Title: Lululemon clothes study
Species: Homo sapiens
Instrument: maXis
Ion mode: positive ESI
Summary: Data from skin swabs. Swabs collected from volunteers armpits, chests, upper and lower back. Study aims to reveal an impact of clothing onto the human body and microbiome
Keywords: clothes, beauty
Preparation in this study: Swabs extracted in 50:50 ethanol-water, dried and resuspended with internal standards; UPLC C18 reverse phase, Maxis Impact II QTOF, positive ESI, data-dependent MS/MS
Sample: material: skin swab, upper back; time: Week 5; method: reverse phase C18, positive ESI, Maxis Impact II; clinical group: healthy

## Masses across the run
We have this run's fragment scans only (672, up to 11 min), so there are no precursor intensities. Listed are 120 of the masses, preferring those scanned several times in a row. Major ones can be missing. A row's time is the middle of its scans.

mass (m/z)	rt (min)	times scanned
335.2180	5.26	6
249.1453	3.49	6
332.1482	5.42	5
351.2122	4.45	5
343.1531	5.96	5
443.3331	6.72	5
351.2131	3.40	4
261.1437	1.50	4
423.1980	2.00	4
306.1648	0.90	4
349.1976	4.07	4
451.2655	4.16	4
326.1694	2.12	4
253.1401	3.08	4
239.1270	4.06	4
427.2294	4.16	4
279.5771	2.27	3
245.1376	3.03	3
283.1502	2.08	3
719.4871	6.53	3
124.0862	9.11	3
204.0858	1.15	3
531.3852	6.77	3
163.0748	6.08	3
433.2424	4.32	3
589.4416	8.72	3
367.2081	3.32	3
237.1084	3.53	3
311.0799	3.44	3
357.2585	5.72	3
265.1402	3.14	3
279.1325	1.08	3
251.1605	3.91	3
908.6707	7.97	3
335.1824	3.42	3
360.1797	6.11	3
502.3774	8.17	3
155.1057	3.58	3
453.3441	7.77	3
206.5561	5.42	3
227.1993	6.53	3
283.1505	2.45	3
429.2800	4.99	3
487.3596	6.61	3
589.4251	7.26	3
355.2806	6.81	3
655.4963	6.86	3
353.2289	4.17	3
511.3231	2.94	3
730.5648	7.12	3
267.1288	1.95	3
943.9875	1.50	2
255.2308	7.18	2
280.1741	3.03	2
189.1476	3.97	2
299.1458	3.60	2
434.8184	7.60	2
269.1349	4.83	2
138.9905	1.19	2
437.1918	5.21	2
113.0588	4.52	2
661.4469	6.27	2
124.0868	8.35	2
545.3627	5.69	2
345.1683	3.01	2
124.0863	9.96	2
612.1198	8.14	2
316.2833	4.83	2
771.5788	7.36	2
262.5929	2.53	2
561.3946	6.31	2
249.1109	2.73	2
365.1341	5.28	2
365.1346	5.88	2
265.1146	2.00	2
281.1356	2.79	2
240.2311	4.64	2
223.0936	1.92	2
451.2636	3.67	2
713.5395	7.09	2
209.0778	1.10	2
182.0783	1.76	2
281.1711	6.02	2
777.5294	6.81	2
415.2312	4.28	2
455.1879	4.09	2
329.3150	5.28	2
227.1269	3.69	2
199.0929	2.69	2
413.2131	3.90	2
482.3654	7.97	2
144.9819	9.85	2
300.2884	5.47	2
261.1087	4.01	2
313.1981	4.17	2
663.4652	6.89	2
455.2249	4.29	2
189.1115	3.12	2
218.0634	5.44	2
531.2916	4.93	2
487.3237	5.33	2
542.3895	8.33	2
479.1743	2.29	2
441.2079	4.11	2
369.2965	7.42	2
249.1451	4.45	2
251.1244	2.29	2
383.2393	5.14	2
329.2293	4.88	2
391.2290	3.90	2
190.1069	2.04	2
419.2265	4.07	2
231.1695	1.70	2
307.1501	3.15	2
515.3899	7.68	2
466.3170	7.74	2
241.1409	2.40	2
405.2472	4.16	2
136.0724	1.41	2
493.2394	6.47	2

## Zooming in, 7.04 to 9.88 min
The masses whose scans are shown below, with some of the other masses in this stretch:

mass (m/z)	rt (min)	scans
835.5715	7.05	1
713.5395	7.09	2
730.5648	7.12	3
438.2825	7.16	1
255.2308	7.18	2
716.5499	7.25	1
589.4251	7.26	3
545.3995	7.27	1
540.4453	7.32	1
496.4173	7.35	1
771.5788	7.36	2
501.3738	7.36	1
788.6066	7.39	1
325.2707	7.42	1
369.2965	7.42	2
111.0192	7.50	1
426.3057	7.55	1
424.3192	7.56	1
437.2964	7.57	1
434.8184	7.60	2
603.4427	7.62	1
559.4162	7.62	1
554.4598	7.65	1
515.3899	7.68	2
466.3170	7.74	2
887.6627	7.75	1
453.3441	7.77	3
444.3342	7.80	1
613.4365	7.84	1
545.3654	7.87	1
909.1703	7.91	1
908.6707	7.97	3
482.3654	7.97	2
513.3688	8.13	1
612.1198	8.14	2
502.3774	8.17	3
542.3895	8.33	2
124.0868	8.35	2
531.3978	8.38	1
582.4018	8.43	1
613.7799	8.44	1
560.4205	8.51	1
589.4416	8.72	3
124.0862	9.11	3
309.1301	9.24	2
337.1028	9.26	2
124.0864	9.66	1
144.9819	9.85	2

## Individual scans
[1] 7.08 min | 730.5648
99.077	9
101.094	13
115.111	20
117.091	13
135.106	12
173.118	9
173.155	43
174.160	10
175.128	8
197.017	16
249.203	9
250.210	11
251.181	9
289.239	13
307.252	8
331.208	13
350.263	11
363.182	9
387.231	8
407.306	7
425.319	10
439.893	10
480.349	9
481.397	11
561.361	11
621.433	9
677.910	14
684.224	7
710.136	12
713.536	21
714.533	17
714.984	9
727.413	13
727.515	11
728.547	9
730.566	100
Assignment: Best ion formula, uncertain: C37H80NO12+. A better scan would help confirm this.

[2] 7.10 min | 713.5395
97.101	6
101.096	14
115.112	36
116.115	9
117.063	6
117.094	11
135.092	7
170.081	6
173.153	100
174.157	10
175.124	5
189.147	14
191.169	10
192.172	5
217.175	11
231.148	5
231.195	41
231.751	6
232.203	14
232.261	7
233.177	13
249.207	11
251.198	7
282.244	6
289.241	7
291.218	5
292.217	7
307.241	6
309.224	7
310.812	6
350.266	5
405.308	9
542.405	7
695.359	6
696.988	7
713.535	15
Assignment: Ion C37H77O12+, likely [M+H]+ of C37H76O12; structure open.
Candidates for C37H76O12 [M+H]+, with the chance of each:
CCCCOCC(C)OCC(C)OCC(C)OCC(C)OCC(C)OCC(C)OCC(C)OCC(C)OCC(C)OCC(C)OCC(C)O, p=21%
CCCCOC(C)COC(C)COC(C)COC(C)COC(C)COC(C)COC(C)COC(C)COC(C)COC(C)COC(C)CO, p=15%
CCCCOCCCOCCCOCCCOCCCOCCCOCCCOCCCOCCCOCCCOCCCOCCCO, p=3%
not listed, p=61%
Annotated peaks:
97.101 = C7H13+
101.096 = C6H13O+
115.112 = C7H15O+
173.153 = C10H21O2+
189.147 = C10H21O3+
231.195 = C13H27O3+
233.177 = C12H25O4+
249.207 = C13H29O4+
289.241 = C16H33O4+
291.218 = C15H31O5+
307.241 = C23H31+
713.535 = C37H77O12+ (precursor)

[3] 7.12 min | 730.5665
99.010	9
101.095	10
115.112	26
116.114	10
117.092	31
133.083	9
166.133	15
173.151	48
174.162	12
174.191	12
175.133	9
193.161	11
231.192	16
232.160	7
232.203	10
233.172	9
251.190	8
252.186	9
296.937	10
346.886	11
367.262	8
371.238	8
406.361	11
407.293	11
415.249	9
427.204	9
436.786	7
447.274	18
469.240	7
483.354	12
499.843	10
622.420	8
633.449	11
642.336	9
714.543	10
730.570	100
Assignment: Comes out with scan 2, and together they fit one molecule, C37H76O12, as [M+H]+ there and [M+NH4]+ here. That would make the ion C37H80NO12+.

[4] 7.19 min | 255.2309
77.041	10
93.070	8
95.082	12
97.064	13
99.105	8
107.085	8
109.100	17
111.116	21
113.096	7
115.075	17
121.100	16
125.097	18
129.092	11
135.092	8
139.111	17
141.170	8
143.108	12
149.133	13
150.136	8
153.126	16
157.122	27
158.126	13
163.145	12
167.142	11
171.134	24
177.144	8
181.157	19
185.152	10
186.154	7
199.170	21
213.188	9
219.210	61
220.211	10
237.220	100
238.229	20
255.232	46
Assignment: The ion is C16H31O2+.
Annotated peaks:
93.070 = C7H9+
97.064 = C6H9O+ (loss of C10H22O)
107.085 = C8H11+
109.100 = C8H13+ (loss of C8H18O2)
111.116 = C8H15+ (loss of C8H16O2)
113.096 = C7H13O+ (loss of C9H18O)
115.075 = C6H11O2+ (loss of C10H20)
121.100 = C9H13+
125.097 = C8H13O+ (loss of C8H18O)
129.092 = C7H13O2+ (loss of C9H18)
139.111 = C9H15O+ (loss of C7H16O)
143.108 = C8H15O2+ (loss of C8H16)
153.126 = C10H17O+ (loss of C6H14O)
157.122 = C9H17O2+ (loss of C7H14)
167.142 = C11H19O+ (loss of C5H12O)
181.157 = C12H21O+ (loss of C4H10O)
185.152 = C11H21O2+ (loss of C5H10)
199.170 = C12H23O2+ (loss of C4H8)
219.210 = C16H27+ (loss of 2 H2O)
237.220 = C16H29O+ (loss of H2O)
255.232 = C16H31O2+ (precursor)

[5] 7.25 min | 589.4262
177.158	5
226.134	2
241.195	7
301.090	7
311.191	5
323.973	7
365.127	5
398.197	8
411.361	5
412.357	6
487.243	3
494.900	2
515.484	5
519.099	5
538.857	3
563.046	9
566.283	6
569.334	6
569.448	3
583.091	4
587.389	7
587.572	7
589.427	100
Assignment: Best ion formula, uncertain: C30H62NaO9+. This ion alone may not settle the call.

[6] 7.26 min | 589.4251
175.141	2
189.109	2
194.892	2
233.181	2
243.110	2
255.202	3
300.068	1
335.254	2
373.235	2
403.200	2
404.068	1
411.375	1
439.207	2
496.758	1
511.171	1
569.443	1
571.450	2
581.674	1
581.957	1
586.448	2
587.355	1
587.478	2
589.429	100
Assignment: Best ion formula, uncertain: C30H62NaO9+. This ion alone may not settle the call.

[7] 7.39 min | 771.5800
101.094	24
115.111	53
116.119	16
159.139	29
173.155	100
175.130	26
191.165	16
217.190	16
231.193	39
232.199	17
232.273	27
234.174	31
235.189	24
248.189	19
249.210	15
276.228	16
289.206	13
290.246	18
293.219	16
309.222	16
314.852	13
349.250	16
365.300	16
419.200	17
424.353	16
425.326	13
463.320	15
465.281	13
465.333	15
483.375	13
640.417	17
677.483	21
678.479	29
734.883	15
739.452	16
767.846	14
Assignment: The ion is C40H83O13+. A better scan would help confirm this. Much of the strong signal is not assigned to this ion.

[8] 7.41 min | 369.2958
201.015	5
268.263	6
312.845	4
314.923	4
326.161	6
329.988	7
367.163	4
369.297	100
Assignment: Best ion formula, uncertain: C20H42NaO4+. This ion alone may not settle the call.

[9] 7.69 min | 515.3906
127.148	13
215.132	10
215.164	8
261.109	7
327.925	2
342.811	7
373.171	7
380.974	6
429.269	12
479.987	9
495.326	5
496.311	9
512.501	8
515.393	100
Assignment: Best ion formula, uncertain: C27H56NaO7+. This ion alone may not settle the call.

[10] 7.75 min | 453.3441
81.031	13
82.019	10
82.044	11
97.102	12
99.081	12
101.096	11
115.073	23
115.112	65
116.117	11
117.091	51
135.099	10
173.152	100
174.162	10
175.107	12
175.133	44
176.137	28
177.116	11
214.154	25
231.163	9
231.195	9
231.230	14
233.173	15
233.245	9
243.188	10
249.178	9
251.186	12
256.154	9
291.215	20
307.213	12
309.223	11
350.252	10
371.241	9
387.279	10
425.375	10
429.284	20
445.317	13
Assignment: Best ion formula, uncertain: C23H49O8+.
Candidates for C23H48O8 [M+H]+, with the chance of each:
CCOC(C)COC(C)COC(C)COC(C)COC(C)COC(C)COC(C)CO, p=7%
CCOCC(C)OCC(C)OCC(C)OCC(C)OCC(C)OCC(C)OCC(C)O, p=7%
not listed, p=86%
Annotated peaks:
97.102 = C7H13+
99.081 = C6H11O+
101.096 = C6H13O+
115.112 = C7H15O+
117.091 = C6H13O2+
173.152 = C10H21O2+
175.133 = C9H19O3+
231.195 = C13H27O3+
231.230 = C14H31O2+
233.173 = C12H25O4+
251.186 = C12H27O5+
291.215 = C15H31O5+ (loss of C8H18O3)
307.213 = C15H31O6+ (loss of C8H18O2)

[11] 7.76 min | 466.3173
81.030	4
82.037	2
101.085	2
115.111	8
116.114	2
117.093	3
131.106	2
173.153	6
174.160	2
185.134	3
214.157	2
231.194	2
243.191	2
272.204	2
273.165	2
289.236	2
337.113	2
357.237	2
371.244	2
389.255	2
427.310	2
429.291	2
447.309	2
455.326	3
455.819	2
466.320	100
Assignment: Low-mass fragments fit 174.160 C8H20N3O+, 117.093 C6H13O2+.

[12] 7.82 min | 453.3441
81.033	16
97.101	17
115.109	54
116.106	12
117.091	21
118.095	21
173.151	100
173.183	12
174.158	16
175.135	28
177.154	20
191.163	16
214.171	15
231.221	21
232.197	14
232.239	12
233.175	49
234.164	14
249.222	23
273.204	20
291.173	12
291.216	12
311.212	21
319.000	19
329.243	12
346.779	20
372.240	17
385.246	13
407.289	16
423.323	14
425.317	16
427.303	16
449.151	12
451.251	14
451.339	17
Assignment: Neutral losses: C2H4 to 425.317. Low-mass fragments fit 174.158 C8H20N3O+, 97.101 C7H13+.

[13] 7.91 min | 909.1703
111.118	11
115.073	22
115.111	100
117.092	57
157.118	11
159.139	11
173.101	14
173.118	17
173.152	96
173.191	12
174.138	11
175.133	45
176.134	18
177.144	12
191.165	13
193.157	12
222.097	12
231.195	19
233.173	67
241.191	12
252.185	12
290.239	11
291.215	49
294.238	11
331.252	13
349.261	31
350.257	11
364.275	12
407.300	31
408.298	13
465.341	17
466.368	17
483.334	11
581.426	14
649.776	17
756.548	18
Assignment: Low-mass fragments fit 173.191 C11H25O+, 111.118 C8H15+.

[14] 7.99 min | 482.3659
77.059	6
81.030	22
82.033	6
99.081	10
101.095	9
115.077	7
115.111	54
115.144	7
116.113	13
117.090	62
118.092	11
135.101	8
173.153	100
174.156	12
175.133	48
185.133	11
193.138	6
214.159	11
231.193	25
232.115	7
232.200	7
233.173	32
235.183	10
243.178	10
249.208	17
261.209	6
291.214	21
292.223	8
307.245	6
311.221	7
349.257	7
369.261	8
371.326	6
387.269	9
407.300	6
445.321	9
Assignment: Low-mass fragments fit 135.101 C6H15O3+, 77.059 C3H9O2+.

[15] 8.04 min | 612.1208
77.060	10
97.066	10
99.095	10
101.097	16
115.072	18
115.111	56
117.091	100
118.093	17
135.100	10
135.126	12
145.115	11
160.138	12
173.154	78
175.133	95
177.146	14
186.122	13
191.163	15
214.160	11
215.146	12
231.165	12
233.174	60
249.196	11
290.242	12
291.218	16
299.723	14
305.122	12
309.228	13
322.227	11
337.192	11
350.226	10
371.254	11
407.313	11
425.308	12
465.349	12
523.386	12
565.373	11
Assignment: Low-mass fragments fit 135.100 C6H15O3+, 77.060 C3H9O2+.

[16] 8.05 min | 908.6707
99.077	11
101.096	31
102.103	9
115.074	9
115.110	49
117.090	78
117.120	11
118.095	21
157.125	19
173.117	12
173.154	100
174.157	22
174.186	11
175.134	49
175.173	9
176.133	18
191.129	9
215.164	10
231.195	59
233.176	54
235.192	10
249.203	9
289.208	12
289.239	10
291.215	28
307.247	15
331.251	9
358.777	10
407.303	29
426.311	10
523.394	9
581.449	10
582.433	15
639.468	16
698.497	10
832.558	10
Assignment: Low-mass fragments fit 174.186 C10H24NO+, 102.103 C4H12N3+.

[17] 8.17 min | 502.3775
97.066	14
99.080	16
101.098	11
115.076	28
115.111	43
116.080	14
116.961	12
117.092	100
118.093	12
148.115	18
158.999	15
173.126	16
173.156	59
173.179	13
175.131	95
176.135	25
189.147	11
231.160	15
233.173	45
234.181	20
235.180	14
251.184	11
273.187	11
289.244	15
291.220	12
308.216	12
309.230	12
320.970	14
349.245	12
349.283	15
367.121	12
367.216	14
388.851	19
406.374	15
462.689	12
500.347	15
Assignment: Low-mass fragments fit 173.156 C10H21O2+, 116.080 C4H10N3O+.

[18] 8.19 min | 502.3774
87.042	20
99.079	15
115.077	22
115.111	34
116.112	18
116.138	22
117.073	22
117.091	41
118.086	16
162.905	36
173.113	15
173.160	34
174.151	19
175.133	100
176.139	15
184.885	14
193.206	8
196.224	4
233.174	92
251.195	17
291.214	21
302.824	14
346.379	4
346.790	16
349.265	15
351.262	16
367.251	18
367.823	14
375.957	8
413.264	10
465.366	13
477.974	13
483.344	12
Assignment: Low-mass fragments fit 174.151 C9H20NO2+, 118.086 C5H12NO2+, 115.077 C6H11O2+.

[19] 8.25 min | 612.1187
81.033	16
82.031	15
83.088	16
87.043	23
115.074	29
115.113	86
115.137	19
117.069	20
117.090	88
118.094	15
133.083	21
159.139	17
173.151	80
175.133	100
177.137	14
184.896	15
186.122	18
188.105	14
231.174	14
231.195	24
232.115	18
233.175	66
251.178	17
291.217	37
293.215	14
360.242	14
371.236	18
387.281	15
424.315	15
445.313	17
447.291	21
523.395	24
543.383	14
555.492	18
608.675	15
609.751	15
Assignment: Low-mass fragments fit 115.113 C7H15O+, 87.043 C4H7O2+.

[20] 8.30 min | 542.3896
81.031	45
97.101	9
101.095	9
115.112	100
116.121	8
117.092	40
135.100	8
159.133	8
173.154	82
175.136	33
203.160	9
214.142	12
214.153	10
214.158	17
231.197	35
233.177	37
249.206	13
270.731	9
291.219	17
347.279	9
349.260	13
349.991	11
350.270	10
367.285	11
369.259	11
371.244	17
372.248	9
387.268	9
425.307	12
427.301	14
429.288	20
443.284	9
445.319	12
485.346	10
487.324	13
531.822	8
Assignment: Low-mass fragments fit 135.100 C6H15O3+, 97.101 C7H13+.

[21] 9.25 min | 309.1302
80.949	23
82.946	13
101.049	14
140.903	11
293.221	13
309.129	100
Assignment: Best ion formula, uncertain: C14H22NaO6+. This ion alone may not settle the call.

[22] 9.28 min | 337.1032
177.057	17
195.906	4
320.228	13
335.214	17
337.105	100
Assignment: Best ion formula, uncertain: C18H18NaO5+. This ion alone may not settle the call.

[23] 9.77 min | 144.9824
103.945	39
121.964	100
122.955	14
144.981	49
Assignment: Best ion formula, uncertain: C5H2N2NaS+. A better scan would help confirm this. Much of the strong signal is not assigned to this ion.

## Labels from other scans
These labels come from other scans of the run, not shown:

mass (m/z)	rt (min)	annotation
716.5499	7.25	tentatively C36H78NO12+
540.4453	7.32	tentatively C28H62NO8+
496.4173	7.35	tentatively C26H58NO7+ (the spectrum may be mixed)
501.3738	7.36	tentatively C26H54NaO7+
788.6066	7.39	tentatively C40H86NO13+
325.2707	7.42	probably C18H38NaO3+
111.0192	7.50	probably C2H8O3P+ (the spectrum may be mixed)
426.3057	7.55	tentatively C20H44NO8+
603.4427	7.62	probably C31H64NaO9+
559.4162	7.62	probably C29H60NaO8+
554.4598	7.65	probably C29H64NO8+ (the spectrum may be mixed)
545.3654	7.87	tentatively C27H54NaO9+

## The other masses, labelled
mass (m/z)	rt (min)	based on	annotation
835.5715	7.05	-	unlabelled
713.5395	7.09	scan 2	probably C37H76O12 [M+H]+
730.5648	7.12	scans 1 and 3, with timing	probably [M+NH4]+ of the molecule that gives 713.5395 (C37H76O12)
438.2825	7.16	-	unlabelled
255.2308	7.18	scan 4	C16H31O2+
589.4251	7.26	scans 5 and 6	tentatively C30H62NaO9+
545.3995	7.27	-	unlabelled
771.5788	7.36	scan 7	probably C40H83O13+ (the spectrum may be mixed)
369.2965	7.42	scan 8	tentatively C20H42NaO4+
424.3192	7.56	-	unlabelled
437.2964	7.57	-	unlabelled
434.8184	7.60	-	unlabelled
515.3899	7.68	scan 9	tentatively C27H56NaO7+
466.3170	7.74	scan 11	unlabelled
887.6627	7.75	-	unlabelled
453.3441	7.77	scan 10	tentatively C23H49O8+
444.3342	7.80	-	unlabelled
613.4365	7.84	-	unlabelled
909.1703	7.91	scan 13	unlabelled
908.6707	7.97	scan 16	unlabelled
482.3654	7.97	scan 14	unlabelled
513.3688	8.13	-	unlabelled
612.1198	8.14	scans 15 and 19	unlabelled
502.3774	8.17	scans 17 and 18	unlabelled
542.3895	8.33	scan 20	unlabelled
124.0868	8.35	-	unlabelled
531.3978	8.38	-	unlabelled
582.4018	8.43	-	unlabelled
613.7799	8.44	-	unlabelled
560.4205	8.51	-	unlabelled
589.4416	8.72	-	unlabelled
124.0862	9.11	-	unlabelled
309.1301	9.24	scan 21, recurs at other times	tentatively C14H22NaO6+ (perhaps background, or a peak's tail)
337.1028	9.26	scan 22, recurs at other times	tentatively C18H18NaO5+ (perhaps background, or a peak's tail)
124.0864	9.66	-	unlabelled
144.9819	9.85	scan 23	tentatively C5H2N2NaS+ (the spectrum may be mixed)

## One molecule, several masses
- At 7.09 min, 2 masses probably come from one molecule, C37H76O12: 713.5395 [M+H]+ and 730.5648 [M+NH4]+.